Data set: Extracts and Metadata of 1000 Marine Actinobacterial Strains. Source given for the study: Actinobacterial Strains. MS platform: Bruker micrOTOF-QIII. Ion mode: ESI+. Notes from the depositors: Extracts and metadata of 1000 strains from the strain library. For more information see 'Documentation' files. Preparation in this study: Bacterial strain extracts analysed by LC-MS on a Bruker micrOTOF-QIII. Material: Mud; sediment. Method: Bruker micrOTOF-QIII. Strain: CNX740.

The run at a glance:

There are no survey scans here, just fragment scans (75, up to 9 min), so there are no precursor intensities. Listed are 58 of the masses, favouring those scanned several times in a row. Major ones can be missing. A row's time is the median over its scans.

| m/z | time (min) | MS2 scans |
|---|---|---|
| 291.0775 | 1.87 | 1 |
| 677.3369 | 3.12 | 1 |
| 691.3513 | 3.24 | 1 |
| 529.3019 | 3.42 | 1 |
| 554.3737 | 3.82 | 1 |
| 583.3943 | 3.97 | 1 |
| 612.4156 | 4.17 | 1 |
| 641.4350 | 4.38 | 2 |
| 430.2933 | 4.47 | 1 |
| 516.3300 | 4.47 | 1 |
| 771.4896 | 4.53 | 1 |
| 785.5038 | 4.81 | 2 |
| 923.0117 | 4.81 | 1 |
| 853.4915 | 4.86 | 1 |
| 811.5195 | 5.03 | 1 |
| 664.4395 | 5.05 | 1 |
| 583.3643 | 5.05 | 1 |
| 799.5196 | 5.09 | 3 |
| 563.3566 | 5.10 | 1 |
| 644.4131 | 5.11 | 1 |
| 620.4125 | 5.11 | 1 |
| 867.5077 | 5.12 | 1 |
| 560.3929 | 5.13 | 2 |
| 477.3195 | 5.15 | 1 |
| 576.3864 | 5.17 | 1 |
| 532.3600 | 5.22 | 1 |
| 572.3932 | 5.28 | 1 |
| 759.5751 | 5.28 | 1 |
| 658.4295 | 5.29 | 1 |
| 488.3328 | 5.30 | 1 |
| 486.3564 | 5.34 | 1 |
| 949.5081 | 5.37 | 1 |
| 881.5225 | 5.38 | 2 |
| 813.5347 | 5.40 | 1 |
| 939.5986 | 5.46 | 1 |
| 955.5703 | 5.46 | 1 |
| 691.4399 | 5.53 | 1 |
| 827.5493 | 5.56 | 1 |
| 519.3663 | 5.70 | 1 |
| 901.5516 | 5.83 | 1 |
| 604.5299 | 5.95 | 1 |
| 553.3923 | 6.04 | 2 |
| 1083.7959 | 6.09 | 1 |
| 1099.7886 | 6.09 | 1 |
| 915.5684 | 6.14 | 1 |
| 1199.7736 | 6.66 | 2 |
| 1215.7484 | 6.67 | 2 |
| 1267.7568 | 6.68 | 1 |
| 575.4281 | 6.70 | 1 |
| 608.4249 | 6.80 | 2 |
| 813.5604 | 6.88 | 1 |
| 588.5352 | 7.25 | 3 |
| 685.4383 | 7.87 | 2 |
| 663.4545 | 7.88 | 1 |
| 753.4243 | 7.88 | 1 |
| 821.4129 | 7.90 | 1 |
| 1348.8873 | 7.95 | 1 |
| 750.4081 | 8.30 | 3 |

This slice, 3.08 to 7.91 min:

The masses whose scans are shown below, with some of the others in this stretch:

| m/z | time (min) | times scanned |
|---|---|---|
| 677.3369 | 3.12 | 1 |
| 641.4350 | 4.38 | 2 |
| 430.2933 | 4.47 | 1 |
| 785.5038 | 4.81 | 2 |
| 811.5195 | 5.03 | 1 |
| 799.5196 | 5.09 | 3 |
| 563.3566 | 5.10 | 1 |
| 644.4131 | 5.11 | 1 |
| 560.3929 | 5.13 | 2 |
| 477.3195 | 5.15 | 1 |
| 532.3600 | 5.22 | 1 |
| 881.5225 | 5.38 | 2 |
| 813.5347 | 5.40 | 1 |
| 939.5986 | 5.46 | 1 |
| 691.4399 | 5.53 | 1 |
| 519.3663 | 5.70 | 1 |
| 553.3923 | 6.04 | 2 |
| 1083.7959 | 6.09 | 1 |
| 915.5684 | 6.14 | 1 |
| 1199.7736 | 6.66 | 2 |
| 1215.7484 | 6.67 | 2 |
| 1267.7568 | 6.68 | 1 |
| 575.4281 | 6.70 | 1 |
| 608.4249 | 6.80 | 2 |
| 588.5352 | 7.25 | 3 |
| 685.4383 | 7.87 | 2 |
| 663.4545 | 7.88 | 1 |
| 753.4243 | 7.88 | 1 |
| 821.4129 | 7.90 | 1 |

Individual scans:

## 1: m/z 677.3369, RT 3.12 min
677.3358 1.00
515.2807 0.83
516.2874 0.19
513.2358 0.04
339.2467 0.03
Likely formula C30H54O15 ([M+Na]+, ion C30H54NaO15+).
Peak assignments:
- 677.3358 precursor
- 515.2807 C24H44NaO10+
- 513.2358 C23H38NaO11+
- 339.2467 C18H36NaO4+

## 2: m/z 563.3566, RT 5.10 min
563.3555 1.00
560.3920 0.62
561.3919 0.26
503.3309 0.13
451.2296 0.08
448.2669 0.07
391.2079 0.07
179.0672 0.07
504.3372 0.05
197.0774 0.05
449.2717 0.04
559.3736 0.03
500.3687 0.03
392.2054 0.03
Likely formula C30H52O8 ([M+Na]+, ion C30H52NaO8+).

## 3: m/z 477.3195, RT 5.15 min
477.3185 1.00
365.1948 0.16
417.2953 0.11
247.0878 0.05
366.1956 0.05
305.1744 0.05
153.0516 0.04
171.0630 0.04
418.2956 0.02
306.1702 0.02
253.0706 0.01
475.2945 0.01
Best ion formula, uncertain: C26H46NaO6+.
Peak assignments:
- 477.3185 precursor
- 417.2953 C24H42NaO4+
- 365.1948 C18H30NaO6+
- 305.1744 C16H26NaO4+
- 171.0630 C6H12NaO4+
- 153.0516 C6H10NaO3+

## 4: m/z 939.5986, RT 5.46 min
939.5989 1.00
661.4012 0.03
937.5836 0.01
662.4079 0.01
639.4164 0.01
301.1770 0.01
[M+Na]+ of C56H84O10; best candidate, uncertain: CC(C)(C)c1cc(CCC(=O)OCC(CO)(COC(=O)CCc2cc(C(C)(C)C)c(O)c(C(C)(C)C)c2)COC(=O)CCc2cc(C(C)(C)C)c(O)c(C(C)(C)C)c2)cc(C(C)(C)C)c1O.
Candidates for C56H84O10 [M+Na]+, with the chance of each:
- CC(C)(C)c1cc(CCC(=O)OCC(CO)(COC(=O)CCc2cc(C(C)(C)C)c(O)c(C(C)(C)C)c2)COC(=O)CCc2cc(C(C)(C)C)c(O)c(C(C)(C)C)c2)cc(C(C)(C)C)c1O (0.69)
- other (0.31)

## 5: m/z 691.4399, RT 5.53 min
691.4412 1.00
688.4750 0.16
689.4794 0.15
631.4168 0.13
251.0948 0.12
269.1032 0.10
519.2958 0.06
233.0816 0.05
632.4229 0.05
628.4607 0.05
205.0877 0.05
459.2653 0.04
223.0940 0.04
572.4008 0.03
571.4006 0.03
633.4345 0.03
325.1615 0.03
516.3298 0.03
Best ion formula, uncertain: C37H64NaO10+.
Peak assignments:
- 691.4412 precursor
- 631.4168 C35H60NaO8+
- 519.2958 C27H44NaO8+
- 269.1032 C13H17O6+
- 233.0816 C13H13O4+
- 205.0877 C12H13O3+

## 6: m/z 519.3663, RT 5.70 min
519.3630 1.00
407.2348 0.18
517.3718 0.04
Best ion formula, uncertain: C29H52NaO6+. A better scan would help confirm this.

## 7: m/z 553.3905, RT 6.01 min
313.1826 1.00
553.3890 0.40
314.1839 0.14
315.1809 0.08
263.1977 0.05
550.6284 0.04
Likely formula C30H58O5S ([M+Na]+, ion C30H58NaO5S+).
Candidates for C30H58O5S [M+Na]+, with the chance of each:
- Didodecyl 3,3'-sulphinylbispropionate, CCCCCCCCCCCCOC(=O)CC[S+]([O-])CCC(=O)OCCCCCCCCCCCC (0.37)
- other (0.63)

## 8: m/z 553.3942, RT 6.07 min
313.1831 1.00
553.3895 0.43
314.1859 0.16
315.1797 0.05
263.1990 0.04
Best ion formula, uncertain: C30H58NaO5S+. A better scan would help confirm this.
Candidates for C30H58O5S [M+Na]+, with the chance of each:
- Didodecyl 3,3'-sulphinylbispropionate, CCCCCCCCCCCCOC(=O)CC[S+]([O-])CCC(=O)OCCCCCCCCCCCC (0.24)
- other (0.76)

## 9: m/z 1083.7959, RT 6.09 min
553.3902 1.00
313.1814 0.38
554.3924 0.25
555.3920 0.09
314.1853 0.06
Appears at about the same time as scan 7, and the two masses fit one molecule, C30H58O5S, as [M+Na]+ there and [2M+Na]+ here. Going by this scan only: Best ion formula, uncertain: C66H108NaO10+. Another ion of the same compound would help confirm this. Some main peaks are unassigned, so the spectrum may be mixed.

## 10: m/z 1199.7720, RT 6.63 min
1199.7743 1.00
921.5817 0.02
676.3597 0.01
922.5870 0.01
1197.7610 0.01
[M+Na]+ of C73H108O12: Antioxidant 1010, CC(C)(C)c1cc(CCC(=O)OCC(COC(=O)CCc2cc(C(C)(C)C)c(O)c(C(C)(C)C)c2)(COC(=O)CCc2cc(C(C)(C)C)c(O)c(C(C)(C)C)c2)COC(=O)CCc2cc(C(C)(C)C)c(O)c(C(C)(C)C)c2)cc(C(C)(C)C)c1O.
Candidates for C73H108O12 [M+Na]+, with the chance of each:
- Antioxidant 1010, CC(C)(C)c1cc(CCC(=O)OCC(COC(=O)CCc2cc(C(C)(C)C)c(O)c(C(C)(C)C)c2)(COC(=O)CCc2cc(C(C)(C)C)c(O)c(C(C)(C)C)c2)COC(=O)CCc2cc(C(C)(C)C)c(O)c(C(C)(C)C)c2)cc(C(C)(C)C)c1O (0.97)
- other (0.03)

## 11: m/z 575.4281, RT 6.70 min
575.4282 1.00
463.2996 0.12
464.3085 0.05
Likely formula C33H60O6 ([M+Na]+, ion C33H60NaO6+).
Candidates for C33H60O6 [M+Na]+, with the chance of each:
- tris(2-ethylhexyl) cyclohexane-1,2,4-tricarboxylate, CCCCC(CC)COC(=O)C1CCC(C(=O)OCC(CC)CCCC)C(C(=O)OCC(CC)CCCC)C1 (0.30)
- tris(2-ethylhexyl) cyclohexane-1,3,5-tricarboxylate, CCCCC(CC)COC(=O)C1CC(C(=O)OCC(CC)CCCC)CC(C(=O)OCC(CC)CCCC)C1 (0.10)
- tris(2-ethylhexyl) cyclohexane-1,2,3-tricarboxylate, CCCCC(CC)COC(=O)C1CCCC(C(=O)OCC(CC)CCCC)C1C(=O)OCC(CC)CCCC (0.04)
- tris(6-methylheptyl) cyclohexane-1,2,4-tricarboxylate, CC(C)CCCCCOC(=O)C1CCC(C(=O)OCCCCCC(C)C)C(C(=O)OCCCCCC(C)C)C1 (0.03)
- other (0.53)
Peak assignments:
- 575.4282 precursor
- 463.2996 C25H44NaO6+

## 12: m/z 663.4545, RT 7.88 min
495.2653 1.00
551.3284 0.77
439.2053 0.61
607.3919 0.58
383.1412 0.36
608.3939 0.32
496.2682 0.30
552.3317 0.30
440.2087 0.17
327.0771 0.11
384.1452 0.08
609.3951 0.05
[M+H]+ of C42H63O4P, probably Tris(2,4-di-tert-butylphenyl)phosphate, CC(C)(C)c1ccc(OP(=O)(Oc2ccc(C(C)(C)C)cc2C(C)(C)C)Oc2ccc(C(C)(C)C)cc2C(C)(C)C)c(C(C)(C)C)c1. Class: Organic phosphoric acids and derivatives.
Candidates for C42H63O4P [M+H]+, with the chance of each:
- Tris(2,4-di-tert-butylphenyl)phosphate, CC(C)(C)c1ccc(OP(=O)(Oc2ccc(C(C)(C)C)cc2C(C)(C)C)Oc2ccc(C(C)(C)C)cc2C(C)(C)C)c(C(C)(C)C)c1 (0.89)
- other (0.11)
Peak assignments:
- 607.3919 C38H56O4P+
- 551.3284 C34H48O4P+
- 495.2653 C30H40O4P+
- 439.2053 C26H32O4P+
- 383.1412 C22H24O4P+

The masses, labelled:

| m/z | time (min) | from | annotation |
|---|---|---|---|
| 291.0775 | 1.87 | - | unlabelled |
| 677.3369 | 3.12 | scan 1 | probably C30H54O15 [M+Na]+ |
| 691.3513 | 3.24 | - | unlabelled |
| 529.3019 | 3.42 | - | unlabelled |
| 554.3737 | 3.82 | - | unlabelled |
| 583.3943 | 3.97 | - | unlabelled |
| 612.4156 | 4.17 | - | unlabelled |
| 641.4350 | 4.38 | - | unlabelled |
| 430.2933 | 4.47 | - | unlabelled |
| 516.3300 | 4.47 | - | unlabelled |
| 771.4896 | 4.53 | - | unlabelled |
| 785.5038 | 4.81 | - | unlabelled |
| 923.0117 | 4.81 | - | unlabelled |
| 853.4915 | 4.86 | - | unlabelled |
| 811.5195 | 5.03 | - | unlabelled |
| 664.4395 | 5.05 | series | likely a PEG-type polymer or detergent, one of a series with steps of C2H4O |
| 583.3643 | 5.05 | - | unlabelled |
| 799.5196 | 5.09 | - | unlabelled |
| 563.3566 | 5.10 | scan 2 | probably C30H52O8 [M+Na]+ |
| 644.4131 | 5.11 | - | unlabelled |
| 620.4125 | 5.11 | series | likely a PEG-type polymer or detergent, one of a series with steps of C2H4O |
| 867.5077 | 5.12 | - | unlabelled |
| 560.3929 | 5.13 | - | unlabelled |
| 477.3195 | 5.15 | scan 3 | tentatively C26H46NaO6+ |
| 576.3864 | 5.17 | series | likely a PEG-type polymer or detergent, one of a series with steps of C2H4O |
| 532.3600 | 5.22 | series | likely a PEG-type polymer or detergent, one of a series with steps of C2H4O |
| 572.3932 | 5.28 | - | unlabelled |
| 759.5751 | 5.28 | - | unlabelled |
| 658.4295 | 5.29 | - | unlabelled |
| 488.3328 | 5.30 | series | likely a PEG-type polymer or detergent, one of a series with steps of C2H4O |
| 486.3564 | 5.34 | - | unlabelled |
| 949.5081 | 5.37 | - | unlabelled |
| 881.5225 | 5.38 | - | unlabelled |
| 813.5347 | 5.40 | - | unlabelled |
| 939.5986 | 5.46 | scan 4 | tentatively CC(C)(C)c1cc(CCC(=O)OCC(CO)(COC(=O)CCc2cc(C(C)(C)C)c(O)c(C(C)(C)C)c2)COC(=O)CCc2cc(C(C)(C)C)c(O)c(C(C)(C)C)c2)cc(C(C)(C)C)c1O, C56H84O10 [M+Na]+, usually a lab contaminant |
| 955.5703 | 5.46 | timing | probably [M+K]+ of the molecule that gives 939.5986 (C56H84O10), usually a lab contaminant |
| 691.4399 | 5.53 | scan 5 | tentatively C37H64NaO10+ |
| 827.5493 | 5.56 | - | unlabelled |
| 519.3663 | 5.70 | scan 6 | tentatively C29H52NaO6+ |
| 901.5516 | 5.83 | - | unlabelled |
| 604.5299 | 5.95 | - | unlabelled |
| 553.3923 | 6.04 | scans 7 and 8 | probably C30H58O5S [M+Na]+ |
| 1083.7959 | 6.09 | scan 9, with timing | tentatively C66H108NaO10+ (the spectrum may be mixed), though it may just be [2M+Na]+ of the molecule that gives 553.3923 (C30H58O5S) |
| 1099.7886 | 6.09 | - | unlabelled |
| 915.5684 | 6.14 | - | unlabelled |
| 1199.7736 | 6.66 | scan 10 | Antioxidant 1010, C73H108O12 [M+Na]+, usually a lab contaminant |
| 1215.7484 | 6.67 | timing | probably [M+K]+ of the molecule that gives 1199.7736 (Antioxidant 1010), usually a lab contaminant |
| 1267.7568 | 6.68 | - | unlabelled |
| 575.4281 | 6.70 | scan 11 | probably C33H60O6 [M+Na]+ |
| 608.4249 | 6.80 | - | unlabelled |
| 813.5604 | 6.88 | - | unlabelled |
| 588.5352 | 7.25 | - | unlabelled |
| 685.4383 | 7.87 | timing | probably [M+Na]+ of the molecule that gives 663.4545 (likely Tris(2,4-di-tert-butylphenyl)phosphate), usually a lab contaminant |
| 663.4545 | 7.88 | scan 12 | likely Tris(2,4-di-tert-butylphenyl)phosphate, C42H63O4P [M+H]+, usually a lab contaminant |
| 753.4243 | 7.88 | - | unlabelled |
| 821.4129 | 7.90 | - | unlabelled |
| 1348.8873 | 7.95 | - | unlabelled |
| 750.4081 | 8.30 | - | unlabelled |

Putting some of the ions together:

- At 5.46 min, 2 masses probably come from one molecule, tentatively CC(C)(C)c1cc(CCC(=O)OCC(CO)(COC(=O)CCc2cc(C(C)(C)C)c(O)c(C(C)(C)C)c2)COC(=O)CCc2cc(C(C)(C)C)c(O)c(C(C)(C)C)c2)cc(C(C)(C)C)c1O (C56H84O10), usually a lab contaminant: 939.5986 [M+Na]+ and 955.5703 [M+K]+.
- At 6.66 min, 2 masses probably come from one molecule, Antioxidant 1010 (C73H108O12), usually a lab contaminant: 1199.7736 [M+Na]+ and 1215.7484 [M+K]+.
- At 7.88 min, 2 masses probably come from one molecule, likely Tris(2,4-di-tert-butylphenyl)phosphate (C42H63O4P), usually a lab contaminant: 663.4545 [M+H]+ and 685.4383 [M+Na]+.